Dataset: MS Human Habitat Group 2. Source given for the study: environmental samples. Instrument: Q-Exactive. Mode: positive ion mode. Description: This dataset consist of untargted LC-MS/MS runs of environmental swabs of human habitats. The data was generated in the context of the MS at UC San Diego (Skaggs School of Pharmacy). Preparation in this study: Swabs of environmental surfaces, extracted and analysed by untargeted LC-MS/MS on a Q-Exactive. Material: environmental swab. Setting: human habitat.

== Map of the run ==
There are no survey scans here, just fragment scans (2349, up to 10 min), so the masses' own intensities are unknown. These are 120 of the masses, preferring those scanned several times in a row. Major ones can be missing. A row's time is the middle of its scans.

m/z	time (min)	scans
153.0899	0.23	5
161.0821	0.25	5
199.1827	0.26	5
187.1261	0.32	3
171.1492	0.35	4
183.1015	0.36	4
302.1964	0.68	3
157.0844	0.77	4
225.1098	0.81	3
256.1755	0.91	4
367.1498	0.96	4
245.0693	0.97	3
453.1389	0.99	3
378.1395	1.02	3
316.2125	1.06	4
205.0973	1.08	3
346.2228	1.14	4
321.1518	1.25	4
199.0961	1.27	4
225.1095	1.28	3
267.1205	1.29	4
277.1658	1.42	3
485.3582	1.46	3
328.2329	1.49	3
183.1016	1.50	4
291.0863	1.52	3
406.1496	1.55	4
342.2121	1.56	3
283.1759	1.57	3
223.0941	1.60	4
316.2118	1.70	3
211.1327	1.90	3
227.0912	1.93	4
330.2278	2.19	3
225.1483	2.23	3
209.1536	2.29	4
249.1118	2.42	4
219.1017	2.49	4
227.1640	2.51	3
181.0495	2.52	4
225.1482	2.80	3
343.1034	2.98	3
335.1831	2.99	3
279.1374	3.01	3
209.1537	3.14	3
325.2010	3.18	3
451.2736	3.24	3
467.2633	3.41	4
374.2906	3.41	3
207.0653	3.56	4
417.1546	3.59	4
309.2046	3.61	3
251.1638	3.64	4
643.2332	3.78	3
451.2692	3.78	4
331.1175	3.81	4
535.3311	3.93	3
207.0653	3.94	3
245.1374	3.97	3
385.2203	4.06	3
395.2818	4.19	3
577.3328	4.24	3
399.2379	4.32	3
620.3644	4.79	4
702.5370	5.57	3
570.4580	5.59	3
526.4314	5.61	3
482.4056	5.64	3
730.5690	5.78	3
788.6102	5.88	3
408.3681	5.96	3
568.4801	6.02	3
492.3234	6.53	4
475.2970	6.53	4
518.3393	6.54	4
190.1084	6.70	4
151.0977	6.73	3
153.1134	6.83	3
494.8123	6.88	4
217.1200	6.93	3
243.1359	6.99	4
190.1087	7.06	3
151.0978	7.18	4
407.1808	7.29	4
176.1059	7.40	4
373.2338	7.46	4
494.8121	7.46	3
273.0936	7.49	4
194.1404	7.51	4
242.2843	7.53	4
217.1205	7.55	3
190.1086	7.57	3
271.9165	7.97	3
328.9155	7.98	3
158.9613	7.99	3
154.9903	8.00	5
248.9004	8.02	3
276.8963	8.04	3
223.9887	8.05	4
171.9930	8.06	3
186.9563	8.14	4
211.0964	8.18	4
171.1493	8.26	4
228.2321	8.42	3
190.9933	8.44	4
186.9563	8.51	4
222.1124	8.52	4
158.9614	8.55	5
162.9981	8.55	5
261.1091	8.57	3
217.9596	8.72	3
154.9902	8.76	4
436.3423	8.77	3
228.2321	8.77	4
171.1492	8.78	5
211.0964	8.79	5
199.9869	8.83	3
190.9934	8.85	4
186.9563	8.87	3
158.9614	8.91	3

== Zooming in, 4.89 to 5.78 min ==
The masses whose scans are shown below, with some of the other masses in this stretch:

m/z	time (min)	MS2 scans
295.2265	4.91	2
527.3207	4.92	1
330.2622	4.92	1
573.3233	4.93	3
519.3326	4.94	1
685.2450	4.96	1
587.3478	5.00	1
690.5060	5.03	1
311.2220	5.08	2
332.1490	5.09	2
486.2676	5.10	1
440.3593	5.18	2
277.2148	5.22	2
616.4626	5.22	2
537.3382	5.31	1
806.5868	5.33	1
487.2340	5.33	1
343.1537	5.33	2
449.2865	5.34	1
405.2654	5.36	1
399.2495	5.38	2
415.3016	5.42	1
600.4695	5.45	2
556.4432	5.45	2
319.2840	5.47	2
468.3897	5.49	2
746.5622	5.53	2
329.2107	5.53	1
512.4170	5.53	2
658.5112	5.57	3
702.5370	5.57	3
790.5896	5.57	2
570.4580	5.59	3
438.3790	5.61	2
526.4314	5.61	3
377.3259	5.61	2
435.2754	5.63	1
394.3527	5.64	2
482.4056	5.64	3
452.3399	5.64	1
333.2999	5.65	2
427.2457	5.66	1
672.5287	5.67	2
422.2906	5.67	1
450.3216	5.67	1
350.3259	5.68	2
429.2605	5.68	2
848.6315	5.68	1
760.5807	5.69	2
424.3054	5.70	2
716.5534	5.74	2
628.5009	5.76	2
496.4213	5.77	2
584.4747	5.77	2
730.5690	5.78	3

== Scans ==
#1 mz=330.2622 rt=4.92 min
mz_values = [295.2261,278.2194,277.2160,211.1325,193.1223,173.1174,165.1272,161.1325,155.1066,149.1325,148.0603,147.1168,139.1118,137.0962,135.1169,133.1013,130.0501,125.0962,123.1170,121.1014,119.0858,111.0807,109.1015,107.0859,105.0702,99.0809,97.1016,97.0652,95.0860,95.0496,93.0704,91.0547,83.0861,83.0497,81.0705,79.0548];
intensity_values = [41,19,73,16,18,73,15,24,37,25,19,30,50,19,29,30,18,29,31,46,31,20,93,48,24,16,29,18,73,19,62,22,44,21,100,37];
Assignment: Ion C18H36NO4+, likely [M+NH4]+ of C18H32O4; structure open. This scan alone may not settle the call.
Fragment ions:
79.0548 C6H7+
81.0705 C6H9+
83.0497 C5H7O+
83.0861 C6H11+
91.0547 C7H7+
93.0704 C7H9+
95.0496 C6H7O+
95.0860 C7H11+
97.0652 C6H9O+
97.1016 C7H13+
99.0809 C6H11O+
105.0702 C8H9+
107.0859 C8H11+
109.1015 C8H13+
111.0807 C7H11O+
119.0858 C9H11+
121.1014 C9H13+
123.1170 C9H15+
133.1013 C10H13+
135.1169 C10H15+
137.0962 C9H13O+
139.1118 C9H15O+
147.1168 C11H15+
149.1325 C11H17+
155.1066 C9H15O2+
161.1325 C12H17+
165.1272 C11H17O+
173.1174 C9H17O3+
277.2160 C18H29O2+
295.2261 C18H31O3+

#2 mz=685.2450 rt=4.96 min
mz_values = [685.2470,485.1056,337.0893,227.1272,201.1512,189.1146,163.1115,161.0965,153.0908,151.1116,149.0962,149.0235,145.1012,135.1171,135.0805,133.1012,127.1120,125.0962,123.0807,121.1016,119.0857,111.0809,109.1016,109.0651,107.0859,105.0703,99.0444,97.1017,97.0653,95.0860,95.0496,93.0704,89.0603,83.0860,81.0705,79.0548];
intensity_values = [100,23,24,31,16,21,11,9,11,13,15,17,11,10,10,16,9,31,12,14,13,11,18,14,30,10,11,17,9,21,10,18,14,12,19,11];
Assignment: Low-mass fragments fit 151.1116 C10H15O+, 149.0962 C10H13O+, 145.1012 C11H13+, 135.1171 C10H15+, 135.0805 C9H11O+, 133.1012 C10H13+, 127.1120 C8H15O+, 121.1016 C9H13+, 119.0857 C9H11+, 111.0809 C7H11O+, 109.1016 C8H13+, 109.0651 C7H9O+, 107.0859 C8H11+, 105.0703 C8H9+, 99.0444 C5H7O2+, 97.1017 C7H13+, 97.0653 C6H9O+, 95.0860 C7H11+, 95.0496 C6H7O+, 93.0704 C7H9+, 89.0603 C4H9O2+, 83.0860 C6H11+, 81.0705 C6H9+, 79.0548 C6H7+. Ranked ion formulas (unconfirmed): C30H41N2O16+ 0.19.

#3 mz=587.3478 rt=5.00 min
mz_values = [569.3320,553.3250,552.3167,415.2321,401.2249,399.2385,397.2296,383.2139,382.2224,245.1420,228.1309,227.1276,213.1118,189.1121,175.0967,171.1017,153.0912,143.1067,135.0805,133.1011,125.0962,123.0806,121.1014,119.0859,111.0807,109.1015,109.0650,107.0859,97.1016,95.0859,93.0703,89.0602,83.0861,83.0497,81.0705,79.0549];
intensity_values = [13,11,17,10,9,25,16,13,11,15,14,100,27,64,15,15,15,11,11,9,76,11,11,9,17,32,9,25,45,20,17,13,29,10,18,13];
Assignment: Low-mass fragments fit 171.1017 C9H15O3+, 143.1067 C8H15O2+, 135.0805 C9H11O+, 133.1011 C10H13+, 121.1014 C9H13+, 119.0859 C9H11+, 111.0807 C7H11O+, 109.1015 C8H13+, 109.0650 C7H9O+, 107.0859 C8H11+, 97.1016 C7H13+, 95.0859 C7H11+, 93.0703 C7H9+, 89.0602 C4H9O2+, 83.0861 C6H11+, 83.0497 C5H7O+, 81.0705 C6H9+, 79.0549 C6H7+.

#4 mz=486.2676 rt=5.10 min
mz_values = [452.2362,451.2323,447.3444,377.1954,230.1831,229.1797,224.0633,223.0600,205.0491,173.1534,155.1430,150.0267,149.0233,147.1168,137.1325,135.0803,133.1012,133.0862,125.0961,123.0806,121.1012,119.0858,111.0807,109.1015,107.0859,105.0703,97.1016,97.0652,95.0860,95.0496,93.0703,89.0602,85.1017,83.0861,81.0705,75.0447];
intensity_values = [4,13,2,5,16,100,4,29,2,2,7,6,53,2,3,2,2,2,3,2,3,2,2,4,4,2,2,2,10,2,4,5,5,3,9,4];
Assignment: Precursor loses H2O + NH3 to 451.2323. Low-mass fragments fit 155.1430 C10H19O+, 95.0860 C7H11+, 85.1017 C6H13+, 81.0705 C6H9+. Ranked ion formulas (unconfirmed): C24H40NO9+ 0.11.

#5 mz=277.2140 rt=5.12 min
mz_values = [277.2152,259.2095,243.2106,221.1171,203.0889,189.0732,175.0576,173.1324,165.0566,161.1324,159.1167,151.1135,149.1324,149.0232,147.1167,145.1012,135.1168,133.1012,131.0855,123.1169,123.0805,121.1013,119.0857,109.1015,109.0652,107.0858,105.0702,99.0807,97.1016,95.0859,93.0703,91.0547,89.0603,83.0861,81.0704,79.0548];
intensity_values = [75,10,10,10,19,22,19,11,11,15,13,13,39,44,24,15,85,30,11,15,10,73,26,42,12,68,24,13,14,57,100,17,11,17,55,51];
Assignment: Low-mass fragments fit 123.1169 C9H15+, 109.1015 C8H13+, 99.0807 C6H11O+, 97.1016 C7H13+, 95.0859 C7H11+, 89.0603 C4H9O2+, 83.0861 C6H11+, 81.0704 C6H9+.

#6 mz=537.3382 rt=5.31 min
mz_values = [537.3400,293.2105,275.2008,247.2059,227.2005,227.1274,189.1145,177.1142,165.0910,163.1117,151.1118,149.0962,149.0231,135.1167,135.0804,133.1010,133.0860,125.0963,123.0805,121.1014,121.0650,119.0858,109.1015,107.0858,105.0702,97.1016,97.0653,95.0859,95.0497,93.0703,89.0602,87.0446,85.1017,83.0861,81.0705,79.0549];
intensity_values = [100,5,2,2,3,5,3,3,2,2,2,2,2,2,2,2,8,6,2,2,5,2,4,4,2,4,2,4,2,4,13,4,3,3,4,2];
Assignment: Tentatively CC(C)(C)CC(C)(C)c1ccc(OCCOCCOCCOCCOCCOCCOCCO)cc1 (C28H50O8, [M+Na]+). Class: Benzene and substituted derivatives. Another ion of the same compound would help confirm this.
Fragment ions:
79.0549 C6H7+
81.0705 C6H9+
83.0861 C6H11+
85.1017 C6H13+
87.0446 C4H7O2+
93.0703 C7H9+
95.0497 C6H7O+
95.0859 C7H11+
97.0653 C6H9O+
97.1016 C7H13+
105.0702 C8H9+
107.0858 C8H11+
109.1015 C8H13+
119.0858 C9H11+
121.0650 C8H9O+
121.1014 C9H13+
133.1010 C10H13+
135.0804 C9H11O+
135.1167 C10H15+
149.0231 C8H5O3+
149.0962 C10H13O+
151.1118 C10H15O+
163.1117 C11H15O+
165.0910 C10H13O2+
227.1274 C12H19O4+
227.2005 C14H27O2+
247.2059 C17H27O+
275.2008 C18H27O2+
293.2105 C18H29O3+
537.3400 C28H50NaO8+ (precursor)

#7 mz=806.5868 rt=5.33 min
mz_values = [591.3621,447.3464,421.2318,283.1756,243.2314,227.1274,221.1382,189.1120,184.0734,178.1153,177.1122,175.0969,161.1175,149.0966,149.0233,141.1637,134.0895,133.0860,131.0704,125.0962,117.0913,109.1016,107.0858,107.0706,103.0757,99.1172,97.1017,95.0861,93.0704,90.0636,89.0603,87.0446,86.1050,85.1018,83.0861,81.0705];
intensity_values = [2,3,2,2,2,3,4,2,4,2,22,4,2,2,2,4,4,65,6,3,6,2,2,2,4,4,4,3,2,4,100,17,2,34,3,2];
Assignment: [M+NH4]+ of C39H80O15; a weak lead is CCCCCCCCCCCOCCOCCOCCOCCOCCOCCOCCOCCOCCOCCOCCOCCOCCOCCO or something close to it.
Fragment ions:
85.1018 C6H13+
87.0446 C4H7O2+
89.0603 C4H9O2+
103.0757 C5H11O2+
117.0913 C6H13O2+
131.0704 C6H11O3+
133.0860 C6H13O3+
175.0969 C8H15O4+
177.1122 C8H17O4+
221.1382 C10H21O5+

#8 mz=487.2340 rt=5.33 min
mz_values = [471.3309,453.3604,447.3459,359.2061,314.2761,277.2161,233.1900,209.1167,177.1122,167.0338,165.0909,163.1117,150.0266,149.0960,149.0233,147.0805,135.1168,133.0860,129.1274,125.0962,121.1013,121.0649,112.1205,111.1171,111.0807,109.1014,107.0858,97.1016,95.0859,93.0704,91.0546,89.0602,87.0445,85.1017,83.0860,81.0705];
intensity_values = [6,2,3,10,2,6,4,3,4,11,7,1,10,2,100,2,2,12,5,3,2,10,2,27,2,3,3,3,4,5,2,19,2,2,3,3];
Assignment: Low-mass fragments fit 133.0860 C6H13O3+, 129.1274 C8H17O+, 121.0649 C8H9O+, 111.1171 C8H15+, 89.0602 C4H9O2+. Ranked ion formulas (unconfirmed): C27H35O8+ 0.33.

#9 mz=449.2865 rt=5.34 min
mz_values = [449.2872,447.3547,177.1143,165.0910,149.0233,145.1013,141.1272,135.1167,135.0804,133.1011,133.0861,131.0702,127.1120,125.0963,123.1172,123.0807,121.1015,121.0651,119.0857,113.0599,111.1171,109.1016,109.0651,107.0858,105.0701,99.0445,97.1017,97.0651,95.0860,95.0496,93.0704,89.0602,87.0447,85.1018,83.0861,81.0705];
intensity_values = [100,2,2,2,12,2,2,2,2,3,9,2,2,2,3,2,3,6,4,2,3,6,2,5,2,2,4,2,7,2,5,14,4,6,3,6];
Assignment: Tentative composition C24H42NaO6+. Another ion of the same compound would help confirm this.
Fragment ions:
81.0705 C6H9+
83.0861 C6H11+
85.1018 C6H13+
87.0447 C4H7O2+
93.0704 C7H9+
95.0496 C6H7O+
95.0860 C7H11+
97.0651 C6H9O+
97.1017 C7H13+
99.0445 C5H7O2+
105.0701 C8H9+
107.0858 C8H11+
109.0651 C7H9O+
109.1016 C8H13+
111.1171 C8H15+
113.0599 C6H9O2+
119.0857 C9H11+
121.0651 C8H9O+
121.1015 C9H13+
123.1172 C9H15+
127.1120 C8H15O+
131.0702 C6H11O3+
133.1011 C10H13+
135.0804 C9H11O+
135.1167 C10H15+
141.1272 C9H17O+
145.1013 C11H13+
149.0233 C8H5O3+
165.0910 C10H13O2+
449.2872 C24H42NaO6+ (precursor)

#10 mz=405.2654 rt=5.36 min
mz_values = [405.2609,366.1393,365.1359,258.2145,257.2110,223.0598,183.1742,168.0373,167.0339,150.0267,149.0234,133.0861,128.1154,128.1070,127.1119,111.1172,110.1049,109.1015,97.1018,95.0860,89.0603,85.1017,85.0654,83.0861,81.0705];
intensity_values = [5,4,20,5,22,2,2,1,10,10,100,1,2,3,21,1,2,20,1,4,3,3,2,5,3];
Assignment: Ion C24H37O5+, likely [M+H]+ of C24H36O5; structure open.
Fragment ions:
83.0861 C6H11+
95.0860 C7H11+
109.1015 C8H13+
127.1119 C8H15O+
149.0234 C8H5O3+
167.0339 C8H7O4+
257.2110 C15H29O3+
405.2609 C24H37O5+ (precursor)

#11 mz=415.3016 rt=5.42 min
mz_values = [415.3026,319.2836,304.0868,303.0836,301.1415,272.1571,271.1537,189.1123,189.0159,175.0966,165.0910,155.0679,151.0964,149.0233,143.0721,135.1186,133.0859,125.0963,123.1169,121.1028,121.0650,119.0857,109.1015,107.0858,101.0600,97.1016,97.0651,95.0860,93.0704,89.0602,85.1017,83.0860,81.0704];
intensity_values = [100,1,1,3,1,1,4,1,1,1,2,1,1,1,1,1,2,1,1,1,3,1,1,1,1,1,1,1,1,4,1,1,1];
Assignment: Ion C21H44NaO6+, likely [M+Na]+ of C21H44O6; structure open. Another ion of the same compound would help confirm this.
Fragment ions:
81.0704 C6H9+
83.0860 C6H11+
85.1017 C6H13+
93.0704 C7H9+
95.0860 C7H11+
97.0651 C6H9O+
97.1016 C7H13+
101.0600 C5H9O2+
107.0858 C8H11+
109.1015 C8H13+
119.0857 C9H11+
121.0650 C8H9O+
123.1169 C9H15+
151.0964 C6H15O4+
155.0679 C6H12NaO3+
165.0910 C10H13O2+
175.0966 C8H15O4+
189.1123 C9H17O4+
319.2836 C18H39O4+
415.3026 C21H44NaO6+ (precursor)

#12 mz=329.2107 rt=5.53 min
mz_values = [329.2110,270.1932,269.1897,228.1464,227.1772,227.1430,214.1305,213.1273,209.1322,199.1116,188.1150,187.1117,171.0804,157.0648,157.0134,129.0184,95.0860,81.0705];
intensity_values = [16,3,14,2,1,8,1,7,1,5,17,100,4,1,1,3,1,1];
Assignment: [M+H]+ of C21H28O3; a weak lead is methyl 7-oxodehydroabietate, COC(=O)C1(C)CCCC2(C)c3ccc(C(C)C)cc3C(=O)CC12 or something close to it. Class: Prenol lipids.
Fragment ions:
171.0804 C12H11O+
187.1117 C13H15O+
199.1116 C14H15O+
213.1273 C15H17O+
227.1430 C16H19O+
269.1897 C19H25O+
329.2110 C21H29O3+ (precursor)
Candidates for C21H28O3 [M+H]+, with the chance of each:
0.41 methyl 7-oxodehydroabietate, COC(=O)C1(C)CCCC2(C)c3ccc(C(C)C)cc3C(=O)CC12
0.09 COC(=O)C1(C)CCCC2(C)c3cc(O)c(C(C)C)cc3C=CC12
0.07 C=C(C)c1cc(O)cc2c1CCC1C(C)(C(=O)OC)CCCC21C
0.43 none of these

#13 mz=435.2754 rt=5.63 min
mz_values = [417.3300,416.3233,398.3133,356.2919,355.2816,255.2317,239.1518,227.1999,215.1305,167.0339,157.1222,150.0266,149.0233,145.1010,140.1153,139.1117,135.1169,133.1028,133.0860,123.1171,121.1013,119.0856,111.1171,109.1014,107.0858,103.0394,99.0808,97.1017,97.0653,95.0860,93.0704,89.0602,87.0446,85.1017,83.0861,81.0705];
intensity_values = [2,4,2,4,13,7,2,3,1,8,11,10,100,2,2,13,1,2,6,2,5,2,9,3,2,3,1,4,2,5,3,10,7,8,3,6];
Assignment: Low-mass fragments fit 157.1222 C9H17O2+, 139.1117 C9H15O+, 133.0860 C6H13O3+, 111.1171 C8H15+, 95.0860 C7H11+, 89.0602 C4H9O2+, 87.0446 C4H7O2+, 85.1017 C6H13+, 81.0705 C6H9+. Ranked ion formulas (unconfirmed): C25H39O6+ 0.16.

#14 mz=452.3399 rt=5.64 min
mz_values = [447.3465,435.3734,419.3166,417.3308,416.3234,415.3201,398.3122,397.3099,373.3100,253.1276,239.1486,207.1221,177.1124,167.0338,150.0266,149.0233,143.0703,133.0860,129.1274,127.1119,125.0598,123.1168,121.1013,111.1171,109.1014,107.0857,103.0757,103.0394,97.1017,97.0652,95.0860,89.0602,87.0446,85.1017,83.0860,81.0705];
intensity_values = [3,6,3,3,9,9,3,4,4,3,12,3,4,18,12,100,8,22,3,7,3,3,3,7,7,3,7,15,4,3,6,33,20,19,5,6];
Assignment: Ion C26H46NO5+, likely [M+NH4]+ of C26H42O5; structure open.
Fragment ions:
81.0705 C6H9+
83.0860 C6H11+
85.1017 C6H13+
87.0446 C4H7O2+
95.0860 C7H11+
103.0394 C4H7O3+
103.0757 C5H11O2+
109.1014 C8H13+
111.1171 C8H15+
127.1119 C8H15O+
143.0703 C7H11O3+
149.0233 C8H5O3+
167.0338 C8H7O4+

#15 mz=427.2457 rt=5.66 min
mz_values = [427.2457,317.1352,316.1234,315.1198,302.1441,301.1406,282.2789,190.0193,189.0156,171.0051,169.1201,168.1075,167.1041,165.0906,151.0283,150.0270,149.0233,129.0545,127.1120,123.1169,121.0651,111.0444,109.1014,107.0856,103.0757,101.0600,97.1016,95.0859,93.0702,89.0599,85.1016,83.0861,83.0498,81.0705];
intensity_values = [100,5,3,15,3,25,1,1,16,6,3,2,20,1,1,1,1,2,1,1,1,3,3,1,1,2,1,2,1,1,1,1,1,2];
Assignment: Ion C24H36NaO5+, likely [M+Na]+ of C24H36O5; structure open. Class: Benzene and substituted derivatives.
Fragment ions:
81.0705 C6H9+
83.0861 C6H11+
85.1016 C6H13+
95.0859 C7H11+
101.0600 C5H9O2+
103.0757 C5H11O2+
109.1014 C8H13+
111.0444 C6H7O2+
127.1120 C8H15O+
129.0545 C6H9O3+
149.0233 C8H5O3+
167.1041 C8H16NaO2+
169.1201 C8H18NaO2+
189.0156 C8H6NaO4+
301.1406 C16H22NaO4+
315.1198 C16H20NaO5+
317.1352 C16H22NaO5+
427.2457 C24H36NaO5+ (precursor)
Candidates for C24H36O5 [M+Na]+, with the chance of each:
0.08 CCCCC(CC)COC(=O)c1ccccc1C(=O)OCC(CC)CCC(C)=O (in silico)
0.05 2-O-octanoyl 1-O-octyl benzene-1,2-dicarboxylate, CCCCCCCCOC(=O)c1ccccc1C(=O)OC(=O)CCCCCCC
0.87 none of these

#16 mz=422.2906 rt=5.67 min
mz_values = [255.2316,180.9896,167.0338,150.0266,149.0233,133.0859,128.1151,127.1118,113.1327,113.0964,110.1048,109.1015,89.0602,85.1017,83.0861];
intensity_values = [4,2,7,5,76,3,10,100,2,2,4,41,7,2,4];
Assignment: Elutes with scan 15, and together they fit one molecule, C24H36O5, as [M+Na]+ there and [M+NH4]+ here. That would make the ion C24H40NO5+.
Fragment ions:
109.1015 C8H13+
127.1118 C8H15O+
149.0233 C8H5O3+
167.0338 C8H7O4+

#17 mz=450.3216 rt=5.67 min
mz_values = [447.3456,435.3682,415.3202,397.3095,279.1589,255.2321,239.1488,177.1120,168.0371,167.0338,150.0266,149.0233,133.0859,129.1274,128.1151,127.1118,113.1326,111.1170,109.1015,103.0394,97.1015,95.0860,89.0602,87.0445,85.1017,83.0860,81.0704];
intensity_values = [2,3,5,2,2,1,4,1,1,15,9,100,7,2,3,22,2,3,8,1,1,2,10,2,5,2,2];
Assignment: Ion C26H44NO5+, likely [M+NH4]+ of C26H40O5; structure open. Class: Benzene and substituted derivatives.
Fragment ions:
85.1017 C6H13+
109.1015 C8H13+
127.1118 C8H15O+
149.0233 C8H5O3+
167.0338 C8H7O4+

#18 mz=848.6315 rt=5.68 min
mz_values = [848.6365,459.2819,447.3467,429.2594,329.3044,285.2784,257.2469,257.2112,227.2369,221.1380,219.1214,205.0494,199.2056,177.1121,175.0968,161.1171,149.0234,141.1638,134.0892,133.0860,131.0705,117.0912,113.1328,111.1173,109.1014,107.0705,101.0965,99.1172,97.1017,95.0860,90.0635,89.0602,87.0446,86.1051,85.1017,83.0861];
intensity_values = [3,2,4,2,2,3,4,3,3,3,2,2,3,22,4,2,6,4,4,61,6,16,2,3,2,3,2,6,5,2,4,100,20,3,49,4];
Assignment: Ion C42H90NO15+, likely [M+NH4]+ of C42H86O15; structure open. Class: Organooxygen compounds.
Fragment ions:
83.0861 C6H11+
85.1017 C6H13+
87.0446 C4H7O2+
89.0602 C4H9O2+
97.1017 C7H13+
99.1172 C7H15+
117.0912 C6H13O2+
131.0705 C6H11O3+
133.0860 C6H13O3+
141.1638 C10H21+
149.0234 C8H5O3+
177.1121 C8H17O4+
447.3467 C28H47O4+
848.6365 C42H90NO15+ (precursor)
Candidates for C42H86O15 [M+NH4]+, with the chance of each:
0.22 CCCCCCCCCCOCC(C)OCC(C)OCC(C)OCC(C)OCCOCCOCCOCCOCCOCCOCCOCCOCCOCCO (in silico)
0.78 none of these

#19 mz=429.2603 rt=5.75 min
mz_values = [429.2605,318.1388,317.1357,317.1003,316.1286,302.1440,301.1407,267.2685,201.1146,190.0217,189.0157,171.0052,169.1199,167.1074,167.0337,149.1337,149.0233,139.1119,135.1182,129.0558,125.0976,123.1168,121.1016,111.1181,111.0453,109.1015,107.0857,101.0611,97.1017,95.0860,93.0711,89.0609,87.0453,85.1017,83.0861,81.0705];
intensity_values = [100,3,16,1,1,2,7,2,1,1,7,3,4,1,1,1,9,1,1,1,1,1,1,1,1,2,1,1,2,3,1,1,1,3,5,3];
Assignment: Ion C24H38NaO5+, likely [M+Na]+ of C24H38O5; structure open.
Fragment ions:
81.0705 C6H9+
83.0861 C6H11+
85.1017 C6H13+
95.0860 C7H11+
97.1017 C7H13+
107.0857 C8H11+
109.1015 C8H13+
121.1016 C9H13+
123.1168 C9H15+
139.1119 C9H15O+
149.0233 C8H5O3+
167.0337 C8H7O4+
169.1199 C8H18NaO2+
189.0157 C8H6NaO4+
267.2685 C18H35O+
301.1407 C16H22NaO4+
317.1357 C16H22NaO5+
429.2605 C24H38NaO5+ (precursor)

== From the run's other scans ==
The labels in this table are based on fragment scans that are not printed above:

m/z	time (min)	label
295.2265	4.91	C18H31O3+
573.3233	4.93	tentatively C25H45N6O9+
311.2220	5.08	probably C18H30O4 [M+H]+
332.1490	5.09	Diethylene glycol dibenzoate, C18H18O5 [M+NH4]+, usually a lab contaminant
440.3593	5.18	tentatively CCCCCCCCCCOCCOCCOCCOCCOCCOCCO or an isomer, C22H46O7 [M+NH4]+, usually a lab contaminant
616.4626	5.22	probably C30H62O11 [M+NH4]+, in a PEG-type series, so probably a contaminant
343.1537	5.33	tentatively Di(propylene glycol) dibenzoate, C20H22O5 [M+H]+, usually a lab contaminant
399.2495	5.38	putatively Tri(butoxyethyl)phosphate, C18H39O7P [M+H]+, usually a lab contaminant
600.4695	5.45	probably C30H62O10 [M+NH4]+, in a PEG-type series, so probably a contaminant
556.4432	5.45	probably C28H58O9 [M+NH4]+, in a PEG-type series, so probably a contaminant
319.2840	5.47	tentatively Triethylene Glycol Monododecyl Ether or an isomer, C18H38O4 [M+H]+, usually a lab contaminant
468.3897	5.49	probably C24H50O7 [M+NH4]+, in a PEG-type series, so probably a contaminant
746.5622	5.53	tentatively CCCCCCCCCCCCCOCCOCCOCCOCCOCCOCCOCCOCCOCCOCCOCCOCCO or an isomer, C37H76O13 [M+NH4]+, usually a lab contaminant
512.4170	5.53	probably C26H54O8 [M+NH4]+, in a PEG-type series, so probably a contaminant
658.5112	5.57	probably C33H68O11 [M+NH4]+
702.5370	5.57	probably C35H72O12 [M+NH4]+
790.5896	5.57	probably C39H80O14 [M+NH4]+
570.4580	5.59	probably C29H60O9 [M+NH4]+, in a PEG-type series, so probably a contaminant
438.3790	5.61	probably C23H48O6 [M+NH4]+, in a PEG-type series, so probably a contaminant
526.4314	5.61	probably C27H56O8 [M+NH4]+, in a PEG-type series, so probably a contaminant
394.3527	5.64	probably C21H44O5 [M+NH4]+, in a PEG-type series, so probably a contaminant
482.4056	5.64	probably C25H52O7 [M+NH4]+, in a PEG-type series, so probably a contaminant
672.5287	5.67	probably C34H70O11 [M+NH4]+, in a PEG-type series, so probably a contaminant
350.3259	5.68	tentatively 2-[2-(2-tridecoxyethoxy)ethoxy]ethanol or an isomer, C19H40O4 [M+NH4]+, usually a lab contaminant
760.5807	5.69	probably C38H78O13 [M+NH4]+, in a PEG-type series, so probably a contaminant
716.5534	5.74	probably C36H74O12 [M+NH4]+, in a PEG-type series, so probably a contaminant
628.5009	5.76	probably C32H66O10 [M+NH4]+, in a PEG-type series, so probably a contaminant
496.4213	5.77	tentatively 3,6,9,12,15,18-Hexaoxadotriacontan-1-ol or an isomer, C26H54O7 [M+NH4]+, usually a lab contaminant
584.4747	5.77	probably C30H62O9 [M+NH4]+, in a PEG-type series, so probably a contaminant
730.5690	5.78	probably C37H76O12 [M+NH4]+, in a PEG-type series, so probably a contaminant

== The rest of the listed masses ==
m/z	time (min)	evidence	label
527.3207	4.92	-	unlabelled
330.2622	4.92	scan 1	probably C18H32O4 [M+NH4]+
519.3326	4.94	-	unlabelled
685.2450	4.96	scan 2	unlabelled
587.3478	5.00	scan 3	unlabelled
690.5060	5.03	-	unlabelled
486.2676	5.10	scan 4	unlabelled
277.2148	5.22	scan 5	unlabelled
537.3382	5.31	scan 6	tentatively CC(C)(C)CC(C)(C)c1ccc(OCCOCCOCCOCCOCCOCCOCCO)cc1, C28H50O8 [M+Na]+, usually a lab contaminant
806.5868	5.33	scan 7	tentatively CCCCCCCCCCCOCCOCCOCCOCCOCCOCCOCCOCCOCCOCCOCCOCCOCCOCCO or an isomer, C39H80O15 [M+NH4]+, usually a lab contaminant
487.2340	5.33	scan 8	unlabelled
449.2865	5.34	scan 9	tentatively C24H42NaO6+
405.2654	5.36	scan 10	probably C24H36O5 [M+H]+
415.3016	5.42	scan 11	probably C21H44O6 [M+Na]+
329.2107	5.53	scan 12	tentatively methyl 7-oxodehydroabietate or an isomer, C21H28O3 [M+H]+
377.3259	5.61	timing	probably [M+H]+ of the molecule that gives 394.3527 (C21H44O5), in a PEG-type series, so probably a contaminant
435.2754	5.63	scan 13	unlabelled
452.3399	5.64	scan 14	probably C26H42O5 [M+NH4]+
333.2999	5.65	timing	probably [M+H]+ of the molecule that gives 350.3259 (tentatively 2-[2-(2-tridecoxyethoxy)ethoxy]ethanol or an isomer), usually a lab contaminant
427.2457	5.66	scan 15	probably C24H36O5 [M+Na]+
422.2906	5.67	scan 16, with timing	probably [M+NH4]+ of the molecule that gives 427.2457 (C24H36O5)
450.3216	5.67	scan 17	probably C26H40O5 [M+NH4]+
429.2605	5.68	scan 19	probably C24H38O5 [M+Na]+
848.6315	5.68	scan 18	probably C42H86O15 [M+NH4]+, in a PEG-type series, so probably a contaminant
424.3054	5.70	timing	probably [M+NH4]+ of the molecule that gives 429.2605 (C24H38O5)

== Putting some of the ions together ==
- At 5.64 min, 2 masses probably come from one molecule, C21H44O5, in a PEG-type series, so probably a contaminant: 394.3527 [M+NH4]+ and 377.3259 [M+H]+.
- At 5.66 min, 2 masses probably come from one molecule, C24H36O5: 427.2457 [M+Na]+ and 422.2906 [M+NH4]+.
- At 5.68 min, 2 masses probably come from one molecule, tentatively 2-[2-(2-tridecoxyethoxy)ethoxy]ethanol or an isomer (C19H40O4), usually a lab contaminant: 350.3259 [M+NH4]+ and 333.2999 [M+H]+.
- At 5.68 min, 2 masses probably come from one molecule, C24H38O5: 429.2605 [M+Na]+ and 424.3054 [M+NH4]+.